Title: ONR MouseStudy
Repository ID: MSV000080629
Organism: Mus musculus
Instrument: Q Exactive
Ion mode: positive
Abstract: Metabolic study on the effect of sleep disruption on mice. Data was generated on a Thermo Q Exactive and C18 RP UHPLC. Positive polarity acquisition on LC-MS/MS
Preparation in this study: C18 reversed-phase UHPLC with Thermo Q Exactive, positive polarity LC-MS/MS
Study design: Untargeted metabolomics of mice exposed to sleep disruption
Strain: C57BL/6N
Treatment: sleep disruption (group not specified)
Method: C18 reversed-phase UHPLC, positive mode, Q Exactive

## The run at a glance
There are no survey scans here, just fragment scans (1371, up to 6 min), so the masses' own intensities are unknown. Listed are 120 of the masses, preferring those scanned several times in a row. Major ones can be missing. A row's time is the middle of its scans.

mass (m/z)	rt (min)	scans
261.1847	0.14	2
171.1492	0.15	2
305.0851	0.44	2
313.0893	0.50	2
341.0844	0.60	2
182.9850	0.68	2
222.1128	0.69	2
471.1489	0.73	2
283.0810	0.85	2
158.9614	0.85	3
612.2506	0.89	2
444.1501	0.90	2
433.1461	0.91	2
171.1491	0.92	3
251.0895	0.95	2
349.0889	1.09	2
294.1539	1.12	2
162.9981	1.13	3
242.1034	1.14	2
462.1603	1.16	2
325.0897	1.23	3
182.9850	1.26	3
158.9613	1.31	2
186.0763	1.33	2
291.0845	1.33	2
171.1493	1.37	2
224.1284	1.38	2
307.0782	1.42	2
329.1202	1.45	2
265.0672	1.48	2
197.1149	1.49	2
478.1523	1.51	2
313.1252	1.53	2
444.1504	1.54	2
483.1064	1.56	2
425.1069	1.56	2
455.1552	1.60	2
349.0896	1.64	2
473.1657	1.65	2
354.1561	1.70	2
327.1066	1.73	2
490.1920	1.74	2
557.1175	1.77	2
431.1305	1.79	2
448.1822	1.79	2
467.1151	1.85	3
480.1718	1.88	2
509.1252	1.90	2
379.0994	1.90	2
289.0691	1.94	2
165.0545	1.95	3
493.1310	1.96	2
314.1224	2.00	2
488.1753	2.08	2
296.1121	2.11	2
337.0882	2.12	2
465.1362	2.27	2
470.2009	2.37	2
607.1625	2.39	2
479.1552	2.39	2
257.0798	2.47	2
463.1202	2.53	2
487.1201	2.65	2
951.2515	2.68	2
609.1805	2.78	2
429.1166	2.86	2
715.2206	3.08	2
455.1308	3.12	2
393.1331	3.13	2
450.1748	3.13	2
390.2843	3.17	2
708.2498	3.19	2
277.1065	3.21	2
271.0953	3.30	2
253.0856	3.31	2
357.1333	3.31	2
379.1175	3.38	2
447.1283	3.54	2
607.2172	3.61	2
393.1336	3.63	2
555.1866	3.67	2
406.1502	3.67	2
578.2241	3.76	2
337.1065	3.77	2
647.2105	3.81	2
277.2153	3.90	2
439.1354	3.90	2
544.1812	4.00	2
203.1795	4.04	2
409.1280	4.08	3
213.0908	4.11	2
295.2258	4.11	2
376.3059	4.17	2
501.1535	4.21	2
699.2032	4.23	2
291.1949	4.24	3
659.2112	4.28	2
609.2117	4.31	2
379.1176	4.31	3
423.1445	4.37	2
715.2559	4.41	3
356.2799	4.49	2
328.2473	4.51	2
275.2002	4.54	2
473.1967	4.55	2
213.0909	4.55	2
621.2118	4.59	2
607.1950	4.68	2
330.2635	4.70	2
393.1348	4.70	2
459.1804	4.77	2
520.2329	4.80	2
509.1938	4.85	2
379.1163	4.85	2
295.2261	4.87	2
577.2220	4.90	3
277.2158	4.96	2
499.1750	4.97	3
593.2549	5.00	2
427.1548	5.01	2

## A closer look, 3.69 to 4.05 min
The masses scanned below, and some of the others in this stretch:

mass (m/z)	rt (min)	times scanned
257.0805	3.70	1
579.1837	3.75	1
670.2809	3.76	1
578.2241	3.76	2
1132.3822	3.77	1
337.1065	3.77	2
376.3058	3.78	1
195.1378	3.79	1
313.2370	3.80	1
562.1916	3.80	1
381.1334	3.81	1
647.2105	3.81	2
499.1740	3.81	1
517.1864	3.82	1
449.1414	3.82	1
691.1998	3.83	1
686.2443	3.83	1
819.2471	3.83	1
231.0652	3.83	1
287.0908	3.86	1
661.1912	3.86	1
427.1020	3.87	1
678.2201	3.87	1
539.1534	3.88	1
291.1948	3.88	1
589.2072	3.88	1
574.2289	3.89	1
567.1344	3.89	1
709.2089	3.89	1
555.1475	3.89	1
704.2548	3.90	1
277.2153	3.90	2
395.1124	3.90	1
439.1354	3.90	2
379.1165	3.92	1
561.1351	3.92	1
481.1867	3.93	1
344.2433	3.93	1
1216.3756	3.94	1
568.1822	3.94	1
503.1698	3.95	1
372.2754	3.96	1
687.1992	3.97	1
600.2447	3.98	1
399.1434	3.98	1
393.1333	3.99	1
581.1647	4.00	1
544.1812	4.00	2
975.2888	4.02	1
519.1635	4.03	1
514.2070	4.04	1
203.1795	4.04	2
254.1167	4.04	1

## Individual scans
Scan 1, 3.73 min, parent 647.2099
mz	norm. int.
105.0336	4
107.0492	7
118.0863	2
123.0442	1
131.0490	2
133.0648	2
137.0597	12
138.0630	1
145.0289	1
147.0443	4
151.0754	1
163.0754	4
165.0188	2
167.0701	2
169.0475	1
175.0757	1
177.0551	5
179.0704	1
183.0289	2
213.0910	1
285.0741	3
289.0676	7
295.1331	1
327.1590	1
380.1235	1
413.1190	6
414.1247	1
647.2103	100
Likely formula C33H36O12 ([M+Na]+, ion C33H36NaO12+). Confidence 0.92. Class: Lignan glycosides. Another ion of the same compound would help confirm this.
Peaks: m/z 105.0336 C7H5O+; m/z 107.0492 C7H7O+; m/z 123.0442 C7H7O2+; m/z 131.0490 C9H7O+; m/z 133.0648 C9H9O+; m/z 137.0597 C8H9O2+; m/z 145.0289 C9H5O2+; m/z 151.0754 C9H11O2+; m/z 163.0754 C10H11O2+; m/z 165.0188 C8H5O4+; m/z 167.0701 C9H11O3+; m/z 169.0475 C6H10NaO4+; m/z 175.0757 C11H11O2+; m/z 177.0551 C10H9O3+; m/z 179.0704 C10H11O3+; m/z 183.0289 C8H7O5+; m/z 213.0910 C14H13O2+; m/z 289.0676 C13H14NaO6+; m/z 295.1331 C19H19O3+; m/z 413.1190 C20H22NaO8+; m/z 647.2103 C33H36NaO12+ precursor

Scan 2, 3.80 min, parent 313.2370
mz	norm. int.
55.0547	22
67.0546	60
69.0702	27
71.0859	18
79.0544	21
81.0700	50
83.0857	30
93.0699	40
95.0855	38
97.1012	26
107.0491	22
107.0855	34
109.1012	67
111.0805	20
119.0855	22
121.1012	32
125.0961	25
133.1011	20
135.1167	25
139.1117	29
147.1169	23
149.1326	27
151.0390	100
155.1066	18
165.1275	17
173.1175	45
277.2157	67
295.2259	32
Likely formula C18H32O4 ([M+H]+, ion C18H33O4+). Confidence 0.71.
Peaks: m/z 55.0547 C4H7+; m/z 67.0546 C5H7+; m/z 69.0702 C5H9+; m/z 71.0859 C5H11+; m/z 79.0544 C6H7+; m/z 81.0700 C6H9+; m/z 83.0857 C6H11+; m/z 93.0699 C7H9+; m/z 95.0855 C7H11+; m/z 97.1012 C7H13+; m/z 107.0491 C7H7O+; m/z 107.0855 C8H11+; m/z 109.1012 C8H13+; m/z 111.0805 C7H11O+; m/z 119.0855 C9H11+; m/z 121.1012 C9H13+; m/z 125.0961 C8H13O+; m/z 133.1011 C10H13+; m/z 135.1167 C10H15+; m/z 139.1117 C9H15O+; m/z 147.1169 C11H15+; m/z 149.1326 C11H17+; m/z 155.1066 C9H15O2+; m/z 165.1275 C11H17O+; m/z 173.1175 C9H17O3+; m/z 277.2157 C18H29O2+ loss of 2 H2O; m/z 295.2259 C18H31O3+ loss of H2O

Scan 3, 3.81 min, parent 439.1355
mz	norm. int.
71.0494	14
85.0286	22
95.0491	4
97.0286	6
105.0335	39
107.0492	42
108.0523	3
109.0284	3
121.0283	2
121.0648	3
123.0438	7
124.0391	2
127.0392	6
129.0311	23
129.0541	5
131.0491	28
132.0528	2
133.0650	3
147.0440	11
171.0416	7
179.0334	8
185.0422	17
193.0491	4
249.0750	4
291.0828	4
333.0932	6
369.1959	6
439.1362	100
Likely formula C22H24O8 ([M+Na]+, ion C22H24NaO8+). Confidence 0.75.
Peaks: m/z 71.0494 C4H7O+; m/z 85.0286 C4H5O2+; m/z 95.0491 C6H7O+; m/z 97.0286 C5H5O2+; m/z 105.0335 C7H5O+; m/z 107.0492 C7H7O+; m/z 109.0284 C6H5O2+; m/z 121.0283 C7H5O2+; m/z 121.0648 C8H9O+; m/z 123.0438 C7H7O2+; m/z 127.0392 C6H7O3+; m/z 129.0311 C7H6NaO+; m/z 129.0541 C6H9O3+; m/z 131.0491 C9H7O+; m/z 133.0650 C9H9O+; m/z 171.0416 C9H8NaO2+; m/z 179.0334 C9H7O4+; m/z 185.0422 C6H10NaO5+; m/z 193.0491 C10H9O4+; m/z 291.0828 C13H16NaO6+; m/z 333.0932 C15H18NaO7+; m/z 439.1362 C22H24NaO8+ precursor
Chance of each structure for C22H24O8 [M+Na]+: O=C(C=Cc1ccccc1)OCC1OC(Oc2ccccc2CO)C(O)C(O)C1O 31%; not listed 69%

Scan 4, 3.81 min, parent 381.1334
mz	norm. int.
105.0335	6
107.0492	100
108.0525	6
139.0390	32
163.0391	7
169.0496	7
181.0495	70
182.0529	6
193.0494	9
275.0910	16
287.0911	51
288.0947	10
Likely formula C22H20O6 ([M+H]+, ion C22H21O6+). Confidence 0.98. Class: Diarylheptanoids.
Peaks: m/z 105.0335 C7H5O+; m/z 107.0492 C7H7O+; m/z 139.0390 C7H7O3+; m/z 163.0391 C9H7O3+; m/z 169.0496 C8H9O4+; m/z 181.0495 C9H9O4+; m/z 193.0494 C10H9O4+; m/z 275.0910 C15H15O5+; m/z 287.0911 C16H15O5+ loss of C6H6O
Chance of each structure for C22H20O6 [M+H]+: O=C(CCc1ccc(O)cc1)c1c(O)cc(O)c(Cc2ccccc2O)c1O (in silico) 17%; CC(=O)c1c(O)c(Cc2ccccc2O)c(O)c(Cc2ccccc2O)c1O 4%; not listed 79%

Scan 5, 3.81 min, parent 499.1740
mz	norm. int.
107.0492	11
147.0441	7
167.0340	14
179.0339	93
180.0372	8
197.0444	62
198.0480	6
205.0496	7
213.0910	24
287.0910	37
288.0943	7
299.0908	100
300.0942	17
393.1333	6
Likely formula C30H26O7 ([M+H]+, ion C30H27O7+). Confidence 0.94. Class: Diarylheptanoids.
Peaks: m/z 107.0492 C7H7O+; m/z 167.0340 C8H7O4+; m/z 179.0339 C9H7O4+; m/z 197.0444 C9H9O5+; m/z 205.0496 C11H9O4+; m/z 213.0910 C14H13O2+; m/z 287.0910 C16H15O5+; m/z 299.0908 C17H15O5+; m/z 393.1333 C23H21O6+
Chance of each structure for C30H26O7 [M+H]+: COc1c(Cc2ccccc2O)c(O)c2c(c1Cc1ccccc1O)OC(c1ccc(O)cc1)CC2=O (in silico) 4%; COc1c(Cc2ccccc2O)c(O)c(Cc2ccccc2O)c(O)c1C(=O)C=Cc1cccc(O)c1 (in silico) 3%; COc1c(Cc2ccccc2O)c(O)c(Cc2ccccc2O)c2c1C(=O)CC(c1ccc(O)cc1)O2 (in silico) 3%; not listed 90%

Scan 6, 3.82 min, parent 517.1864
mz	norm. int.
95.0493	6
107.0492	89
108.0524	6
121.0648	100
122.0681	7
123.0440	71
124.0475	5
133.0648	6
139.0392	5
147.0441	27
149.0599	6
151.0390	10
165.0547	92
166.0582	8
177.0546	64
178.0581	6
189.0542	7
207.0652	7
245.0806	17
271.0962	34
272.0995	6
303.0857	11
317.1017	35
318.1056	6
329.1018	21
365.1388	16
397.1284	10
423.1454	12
Ion formula probably C30H29O8+. Another ion of the same compound would help confirm this. Confidence 0.79.
Peaks: m/z 95.0493 C6H7O+; m/z 107.0492 C7H7O+; m/z 121.0648 C8H9O+; m/z 123.0440 C7H7O2+; m/z 133.0648 C9H9O+; m/z 139.0392 C7H7O3+; m/z 149.0599 C9H9O2+; m/z 151.0390 C8H7O3+; m/z 165.0547 C9H9O3+; m/z 177.0546 C10H9O3+; m/z 189.0542 C11H9O3+; m/z 207.0652 C11H11O4+; m/z 245.0806 C14H13O4+; m/z 271.0962 C16H15O4+; m/z 303.0857 C16H15O6+; m/z 317.1017 C17H17O6+; m/z 329.1018 C18H17O6+; m/z 365.1388 C22H21O5+; m/z 397.1284 C22H21O7+; m/z 423.1454 C24H23O7+ loss of C6H6O

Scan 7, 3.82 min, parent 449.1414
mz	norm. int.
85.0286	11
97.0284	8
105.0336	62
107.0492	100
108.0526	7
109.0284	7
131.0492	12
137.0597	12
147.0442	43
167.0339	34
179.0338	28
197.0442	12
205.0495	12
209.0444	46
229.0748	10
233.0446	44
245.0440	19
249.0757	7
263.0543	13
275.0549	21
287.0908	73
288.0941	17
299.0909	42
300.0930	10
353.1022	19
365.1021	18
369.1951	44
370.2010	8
Likely formula C22H24O10 ([M+H]+, ion C22H25O10+). Confidence 0.95.
Peaks: m/z 85.0286 C4H5O2+; m/z 97.0284 C5H5O2+; m/z 105.0336 C7H5O+; m/z 107.0492 C7H7O+; m/z 109.0284 C6H5O2+; m/z 131.0492 C9H7O+; m/z 137.0597 C8H9O2+; m/z 167.0339 C8H7O4+; m/z 179.0338 C9H7O4+; m/z 197.0442 C9H9O5+; m/z 205.0495 C11H9O4+; m/z 209.0444 C10H9O5+; m/z 233.0446 C12H9O5+; m/z 245.0440 C13H9O5+; m/z 249.0757 C13H13O5+; m/z 263.0543 C13H11O6+; m/z 275.0549 C14H11O6+; m/z 287.0908 C16H15O5+; m/z 299.0909 C17H15O5+; m/z 353.1022 C20H17O6+; m/z 365.1021 C21H17O6+

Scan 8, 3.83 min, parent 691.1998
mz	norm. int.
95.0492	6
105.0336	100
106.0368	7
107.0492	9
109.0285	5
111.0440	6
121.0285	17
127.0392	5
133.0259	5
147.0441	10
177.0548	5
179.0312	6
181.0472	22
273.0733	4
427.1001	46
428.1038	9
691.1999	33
Likely formula C34H36O14 ([M+Na]+, ion C34H36NaO14+). Confidence 0.95.
Peaks: m/z 95.0492 C6H7O+; m/z 105.0336 C7H5O+; m/z 107.0492 C7H7O+; m/z 109.0285 C6H5O2+; m/z 111.0440 C6H7O2+; m/z 121.0285 C7H5O2+; m/z 127.0392 C6H7O3+; m/z 133.0259 C6H6NaO2+; m/z 177.0548 C10H9O3+; m/z 179.0312 C7H8NaO4+; m/z 181.0472 C7H10NaO4+; m/z 273.0733 C13H14NaO5+; m/z 691.1999 C34H36NaO14+ precursor

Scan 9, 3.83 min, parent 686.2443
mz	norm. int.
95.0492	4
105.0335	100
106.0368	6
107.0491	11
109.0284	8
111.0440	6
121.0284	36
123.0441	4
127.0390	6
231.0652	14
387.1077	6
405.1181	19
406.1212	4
Appears at about the same time as scan 8, and together they fit one molecule, C34H36O14, as [M+Na]+ there and [M+NH4]+ here. The ion is then C34H40NO14+.
Peaks: m/z 95.0492 C6H7O+; m/z 105.0335 C7H5O+; m/z 107.0491 C7H7O+; m/z 109.0284 C6H5O2+; m/z 111.0440 C6H7O2+; m/z 121.0284 C7H5O2+; m/z 123.0441 C7H7O2+; m/z 127.0390 C6H7O3+; m/z 231.0652 C13H11O4+; m/z 387.1077 C20H19O8+; m/z 405.1181 C20H21O9+

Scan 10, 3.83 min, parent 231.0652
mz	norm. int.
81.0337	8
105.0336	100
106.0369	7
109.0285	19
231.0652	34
Composition C13H11O4+; not identified further. Confidence 0.99.
Peaks: m/z 81.0337 C5H5O+; m/z 105.0336 C7H5O+; m/z 109.0285 C6H5O2+; m/z 231.0652 C13H11O4+ precursor

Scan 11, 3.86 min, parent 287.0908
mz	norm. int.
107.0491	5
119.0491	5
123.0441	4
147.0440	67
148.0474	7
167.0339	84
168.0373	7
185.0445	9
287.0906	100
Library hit: Sakuranetin; C16H14O5; [M+H]+; COc1cc(O)c2c(c1)OC(c1ccc(O)cc1)CC2=O. Belongs to Flavonoids.
Peaks: m/z 107.0491 C7H7O+; m/z 119.0491 C8H7O+; m/z 123.0441 C7H7O2+; m/z 167.0339 C8H7O4+; m/z 287.0906 C16H15O5+ precursor

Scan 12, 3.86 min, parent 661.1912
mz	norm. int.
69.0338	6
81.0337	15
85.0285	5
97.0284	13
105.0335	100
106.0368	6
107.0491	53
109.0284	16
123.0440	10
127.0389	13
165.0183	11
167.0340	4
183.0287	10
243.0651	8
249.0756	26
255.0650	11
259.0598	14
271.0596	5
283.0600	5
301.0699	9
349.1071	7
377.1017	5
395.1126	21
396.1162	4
By mass alone: 85.0285 C4H5O2+. Formula candidates: C35H33O13+ 0.17.

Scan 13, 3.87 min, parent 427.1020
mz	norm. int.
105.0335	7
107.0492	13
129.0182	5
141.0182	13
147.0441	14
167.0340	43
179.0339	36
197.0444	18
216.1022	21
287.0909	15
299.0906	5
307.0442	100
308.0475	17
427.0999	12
Likely formula C22H18O9 ([M+H]+, ion C22H19O9+). Confidence 0.81.
Peaks: m/z 105.0335 C7H5O+; m/z 107.0492 C7H7O+; m/z 129.0182 C5H5O4+; m/z 141.0182 C6H5O4+; m/z 167.0340 C8H7O4+; m/z 179.0339 C9H7O4+; m/z 197.0444 C9H9O5+; m/z 287.0909 C16H15O5+; m/z 299.0906 C17H15O5+; m/z 307.0442 C14H11O8+; m/z 427.0999 C22H19O9+ precursor

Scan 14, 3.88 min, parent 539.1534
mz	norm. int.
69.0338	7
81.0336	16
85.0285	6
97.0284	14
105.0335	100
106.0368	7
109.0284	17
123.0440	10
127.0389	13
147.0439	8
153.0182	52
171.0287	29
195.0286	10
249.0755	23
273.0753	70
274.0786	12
[M+H]+ of C28H26O11; probably O=C(OCC1OC(Oc2cc(O)c3c(c2)OC(c2ccc(O)cc2)CC3=O)C(O)C(O)C1O)c1ccccc1 or a near isomer. Confidence 0.73. Class: Flavonoids.
Peaks: m/z 69.0338 C4H5O+; m/z 81.0336 C5H5O+; m/z 85.0285 C4H5O2+; m/z 97.0284 C5H5O2+; m/z 105.0335 C7H5O+; m/z 109.0284 C6H5O2+; m/z 123.0440 C7H7O2+; m/z 127.0389 C6H7O3+; m/z 153.0182 C7H5O4+; m/z 171.0287 C7H7O5+; m/z 195.0286 C9H7O5+; m/z 249.0755 C13H13O5+; m/z 273.0753 C15H13O5+

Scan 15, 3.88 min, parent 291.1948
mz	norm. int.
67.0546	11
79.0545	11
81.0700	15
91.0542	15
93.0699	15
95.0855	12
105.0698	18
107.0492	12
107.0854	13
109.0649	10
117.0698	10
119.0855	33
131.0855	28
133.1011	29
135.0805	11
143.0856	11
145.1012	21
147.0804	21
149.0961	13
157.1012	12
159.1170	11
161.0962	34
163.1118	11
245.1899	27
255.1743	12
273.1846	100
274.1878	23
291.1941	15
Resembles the [M+H-H2O]+ spectrum of Prostaglandin A1 (CCCCCC(O)C=CC1C=CC(=O)C1CCCCCCC(=O)O, m/z 319.2268); the precursor differs by -C2H4. Ion formula C18H27O3+. The formula is firmer than the structure.
Peaks: m/z 67.0546 C5H7+; m/z 79.0545 C6H7+; m/z 81.0700 C6H9+; m/z 91.0542 C7H7+; m/z 93.0699 C7H9+; m/z 95.0855 C7H11+; m/z 105.0698 C8H9+; m/z 107.0492 C7H7O+; m/z 107.0854 C8H11+; m/z 109.0649 C7H9O+; m/z 117.0698 C9H9+; m/z 119.0855 C9H11+; m/z 131.0855 C10H11+; m/z 133.1011 C10H13+; m/z 135.0805 C9H11O+; m/z 143.0856 C11H11+; m/z 145.1012 C11H13+; m/z 147.0804 C10H11O+; m/z 157.1012 C12H13+; m/z 159.1170 C12H15+; m/z 161.0962 C11H13O+; m/z 163.1118 C11H15O+; m/z 245.1899 C17H25O+ loss of CH2O2; m/z 255.1743 C18H23O+ loss of 2 H2O; m/z 273.1846 C18H25O2+ loss of H2O; m/z 291.1941 C18H27O3+ precursor

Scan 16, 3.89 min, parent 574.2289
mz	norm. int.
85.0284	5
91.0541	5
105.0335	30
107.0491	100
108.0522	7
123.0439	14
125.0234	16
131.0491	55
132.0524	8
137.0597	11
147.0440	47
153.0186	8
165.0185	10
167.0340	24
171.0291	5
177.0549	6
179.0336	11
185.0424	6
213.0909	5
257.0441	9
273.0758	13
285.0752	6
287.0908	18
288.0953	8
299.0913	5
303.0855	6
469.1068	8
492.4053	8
Ion formula probably C30H32N5O7+. Confidence 0.61.
Peaks: m/z 85.0284 C4H5O2+; m/z 91.0541 C7H7+; m/z 105.0335 C7H5O+; m/z 107.0491 C7H7O+; m/z 123.0439 C7H7O2+; m/z 125.0234 C6H5O3+; m/z 131.0491 C9H7O+; m/z 137.0597 C8H9O2+; m/z 153.0186 C7H5O4+; m/z 165.0185 C8H5O4+; m/z 167.0340 C8H7O4+; m/z 177.0549 C10H9O3+; m/z 179.0336 C9H7O4+; m/z 213.0909 C14H13O2+; m/z 287.0908 C16H15O5+; m/z 303.0855 C16H15O6+

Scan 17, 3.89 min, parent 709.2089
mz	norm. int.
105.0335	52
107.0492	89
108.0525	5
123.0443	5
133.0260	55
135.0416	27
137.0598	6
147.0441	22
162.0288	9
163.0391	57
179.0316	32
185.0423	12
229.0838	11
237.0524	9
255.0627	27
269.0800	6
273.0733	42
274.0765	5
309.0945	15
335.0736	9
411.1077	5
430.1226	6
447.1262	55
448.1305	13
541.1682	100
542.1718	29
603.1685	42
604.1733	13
Ion formula probably C34H38NaO15+. Another ion of the same compound would help confirm this. Confidence 0.86.
Peaks: m/z 105.0335 C7H5O+; m/z 107.0492 C7H7O+; m/z 123.0443 C7H7O2+; m/z 133.0260 C6H6NaO2+; m/z 135.0416 C6H8NaO2+; m/z 137.0598 C8H9O2+; m/z 163.0391 C9H7O3+; m/z 179.0316 C7H8NaO4+; m/z 185.0423 C6H10NaO5+; m/z 229.0838 C12H14NaO3+; m/z 237.0524 C13H10NaO3+; m/z 255.0627 C13H12NaO4+; m/z 273.0733 C13H14NaO5+; m/z 309.0945 C13H18NaO7+; m/z 335.0736 C14H16NaO8+

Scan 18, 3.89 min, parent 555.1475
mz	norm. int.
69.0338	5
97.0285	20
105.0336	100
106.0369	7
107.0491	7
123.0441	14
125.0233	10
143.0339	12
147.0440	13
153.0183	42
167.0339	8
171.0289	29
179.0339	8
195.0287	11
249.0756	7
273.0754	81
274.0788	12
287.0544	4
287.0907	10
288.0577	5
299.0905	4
Formula candidates: C26H28NaO12+ 0.31; C28H27O12+ 0.21.

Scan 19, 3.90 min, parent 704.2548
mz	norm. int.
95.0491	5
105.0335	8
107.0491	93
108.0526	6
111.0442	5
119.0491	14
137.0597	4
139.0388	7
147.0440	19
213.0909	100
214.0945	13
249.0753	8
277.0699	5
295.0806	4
Ion formula probably C34H42NO15+. Confidence 0.61.
Peaks: m/z 95.0491 C6H7O+; m/z 105.0335 C7H5O+; m/z 107.0491 C7H7O+; m/z 111.0442 C6H7O2+; m/z 119.0491 C8H7O+; m/z 137.0597 C8H9O2+; m/z 139.0388 C7H7O3+; m/z 213.0909 C14H13O2+; m/z 249.0753 C13H13O5+; m/z 277.0699 C14H13O6+; m/z 295.0806 C14H15O7+

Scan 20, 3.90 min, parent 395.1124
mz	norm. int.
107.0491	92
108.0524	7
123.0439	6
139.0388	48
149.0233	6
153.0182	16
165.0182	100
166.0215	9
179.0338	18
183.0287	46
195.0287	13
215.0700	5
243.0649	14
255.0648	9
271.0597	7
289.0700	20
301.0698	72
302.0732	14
Likely formula C22H18O7 ([M+H]+, ion C22H19O7+). Confidence 0.99. Class: Diarylheptanoids.
Peaks: m/z 107.0491 C7H7O+; m/z 123.0439 C7H7O2+; m/z 139.0388 C7H7O3+; m/z 149.0233 C8H5O3+; m/z 153.0182 C7H5O4+; m/z 165.0182 C8H5O4+; m/z 179.0338 C9H7O4+; m/z 183.0287 C8H7O5+; m/z 195.0287 C9H7O5+; m/z 215.0700 C13H11O3+; m/z 243.0649 C14H11O4+; m/z 255.0648 C15H11O4+; m/z 271.0597 C15H11O5+; m/z 289.0700 C15H13O6+; m/z 301.0698 C16H13O6+ loss of C6H6O
Chance of each structure for C22H18O7 [M+H]+: O=C1c2c(O)cc(O)c(Cc3ccccc3O)c2OC(c2ccc(O)cc2)C1O (in silico) 11%; Gericudranin E, O=C1c2c(cc(O)c(Cc3ccc(O)cc3)c2O)OC(c2ccc(O)cc2)C1O 4%; O=C1c2c(cc(O)c(Cc3ccccc3O)c2O)OC(c2ccc(O)cc2)C1O (in silico) 3%; not listed 82%

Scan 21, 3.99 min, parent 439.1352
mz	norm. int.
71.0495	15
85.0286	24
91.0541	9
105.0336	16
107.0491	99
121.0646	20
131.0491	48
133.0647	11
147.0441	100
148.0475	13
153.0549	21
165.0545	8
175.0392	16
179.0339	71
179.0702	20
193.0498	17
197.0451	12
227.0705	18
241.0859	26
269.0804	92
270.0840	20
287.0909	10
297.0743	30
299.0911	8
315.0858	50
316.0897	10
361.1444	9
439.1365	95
Ion formula probably C22H24NaO8+. This scan alone may not settle the call. Confidence 0.69.
Peaks: m/z 71.0495 C4H7O+; m/z 85.0286 C4H5O2+; m/z 91.0541 C7H7+; m/z 105.0336 C7H5O+; m/z 107.0491 C7H7O+; m/z 121.0646 C8H9O+; m/z 131.0491 C9H7O+; m/z 133.0647 C9H9O+; m/z 153.0549 C8H9O3+; m/z 165.0545 C9H9O3+; m/z 175.0392 C10H7O3+; m/z 179.0339 C9H7O4+; m/z 179.0702 C10H11O3+; m/z 193.0498 C10H9O4+; m/z 197.0451 C9H9O5+; m/z 227.0705 C14H11O3+; m/z 241.0859 C15H13O3+; m/z 269.0804 C16H13O4+; m/z 439.1365 C22H24NaO8+ precursor
Chance of each structure for C22H24O8 [M+Na]+: O=C(C=Cc1ccccc1)OCC1OC(Oc2ccccc2CO)C(O)C(O)C1O 19%; not listed 81%

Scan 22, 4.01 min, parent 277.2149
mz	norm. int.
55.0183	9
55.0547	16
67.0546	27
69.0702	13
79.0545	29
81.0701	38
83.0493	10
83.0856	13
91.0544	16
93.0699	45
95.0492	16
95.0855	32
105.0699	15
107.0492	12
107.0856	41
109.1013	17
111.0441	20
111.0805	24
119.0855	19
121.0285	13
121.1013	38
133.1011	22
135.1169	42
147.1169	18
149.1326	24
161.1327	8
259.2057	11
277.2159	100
Composition C18H29O2+; not identified further. Confidence 1.00.
Peaks: m/z 55.0183 C3H3O+; m/z 55.0547 C4H7+; m/z 67.0546 C5H7+; m/z 69.0702 C5H9+; m/z 79.0545 C6H7+; m/z 81.0701 C6H9+; m/z 83.0493 C5H7O+; m/z 83.0856 C6H11+; m/z 91.0544 C7H7+; m/z 93.0699 C7H9+; m/z 95.0492 C6H7O+; m/z 95.0855 C7H11+; m/z 105.0699 C8H9+; m/z 107.0492 C7H7O+; m/z 107.0856 C8H11+; m/z 109.1013 C8H13+; m/z 111.0441 C6H7O2+; m/z 111.0805 C7H11O+; m/z 119.0855 C9H11+; m/z 121.0285 C7H5O2+; m/z 121.1013 C9H13+; m/z 133.1011 C10H13+; m/z 135.1169 C10H15+; m/z 147.1169 C11H15+; m/z 149.1326 C11H17+; m/z 161.1327 C12H17+; m/z 259.2057 C18H27O+ loss of H2O; m/z 277.2159 C18H29O2+ precursor

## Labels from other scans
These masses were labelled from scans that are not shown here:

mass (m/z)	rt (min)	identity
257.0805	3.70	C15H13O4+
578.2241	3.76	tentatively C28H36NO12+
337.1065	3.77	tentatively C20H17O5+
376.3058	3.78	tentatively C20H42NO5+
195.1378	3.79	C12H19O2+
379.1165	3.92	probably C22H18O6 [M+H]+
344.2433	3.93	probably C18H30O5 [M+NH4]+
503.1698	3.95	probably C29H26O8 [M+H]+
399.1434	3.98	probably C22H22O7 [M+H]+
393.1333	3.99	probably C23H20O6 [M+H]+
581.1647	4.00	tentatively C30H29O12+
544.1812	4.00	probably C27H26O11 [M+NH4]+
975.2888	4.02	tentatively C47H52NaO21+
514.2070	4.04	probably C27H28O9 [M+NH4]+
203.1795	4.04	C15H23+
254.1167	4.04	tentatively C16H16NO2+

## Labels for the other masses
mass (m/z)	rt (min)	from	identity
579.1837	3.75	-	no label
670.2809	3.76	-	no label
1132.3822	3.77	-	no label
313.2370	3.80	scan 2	probably C18H32O4 [M+H]+
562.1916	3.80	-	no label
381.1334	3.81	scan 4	probably C22H20O6 [M+H]+
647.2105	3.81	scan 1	probably C33H36O12 [M+Na]+
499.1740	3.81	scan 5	probably C30H26O7 [M+H]+
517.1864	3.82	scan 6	tentatively C30H29O8+
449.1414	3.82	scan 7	probably C22H24O10 [M+H]+
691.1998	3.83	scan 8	probably C34H36O14 [M+Na]+
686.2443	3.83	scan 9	probably C34H36O14 [M+NH4]+
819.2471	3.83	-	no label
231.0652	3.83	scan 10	C13H11O4+
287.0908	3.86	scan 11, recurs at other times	putatively Sakuranetin, C16H14O5 [M+H]+ (perhaps background, or a peak's tail)
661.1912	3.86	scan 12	no label
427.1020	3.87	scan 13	probably C22H18O9 [M+H]+
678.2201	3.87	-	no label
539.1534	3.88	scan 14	likely O=C(OCC1OC(Oc2cc(O)c3c(c2)OC(c2ccc(O)cc2)CC3=O)C(O)C(O)C1O)c1ccccc1 or an isomer, C28H26O11 [M+H]+
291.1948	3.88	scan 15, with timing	probably [M+H-2H2O]+ of the molecule that gives 344.2433 (C18H30O5)
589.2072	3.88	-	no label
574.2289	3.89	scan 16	tentatively C30H32N5O7+
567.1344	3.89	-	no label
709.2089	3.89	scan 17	tentatively C34H38NaO15+
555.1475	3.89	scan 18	no label
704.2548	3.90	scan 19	tentatively C34H42NO15+
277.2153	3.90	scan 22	C18H29O2+
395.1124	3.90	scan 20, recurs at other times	probably C22H18O7 [M+H]+ (perhaps background, or a peak's tail)
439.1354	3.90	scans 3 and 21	probably C22H24O8 [M+Na]+
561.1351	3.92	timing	probably [M+Na]+ of the molecule that gives 539.1534 (C28H26O11)
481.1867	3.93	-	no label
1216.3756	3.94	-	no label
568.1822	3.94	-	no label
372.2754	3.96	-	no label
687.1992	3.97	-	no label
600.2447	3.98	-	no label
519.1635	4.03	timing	probably [M+Na]+ of the molecule that gives 514.2070 (C27H28O9)

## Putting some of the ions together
- At 3.88 min, 2 masses probably come from one molecule, likely O=C(OCC1OC(Oc2cc(O)c3c(c2)OC(c2ccc(O)cc2)CC3=O)C(O)C(O)C1O)c1ccccc1 or an isomer (C28H26O11): 539.1534 [M+H]+ and 561.1351 [M+Na]+.
- At 3.93 min, 2 masses probably come from one molecule, C18H30O5: 344.2433 [M+NH4]+ and 291.1948 [M+H-2H2O]+.
- At 4.04 min, 2 masses probably come from one molecule, C27H28O9: 514.2070 [M+NH4]+ and 519.1635 [M+Na]+.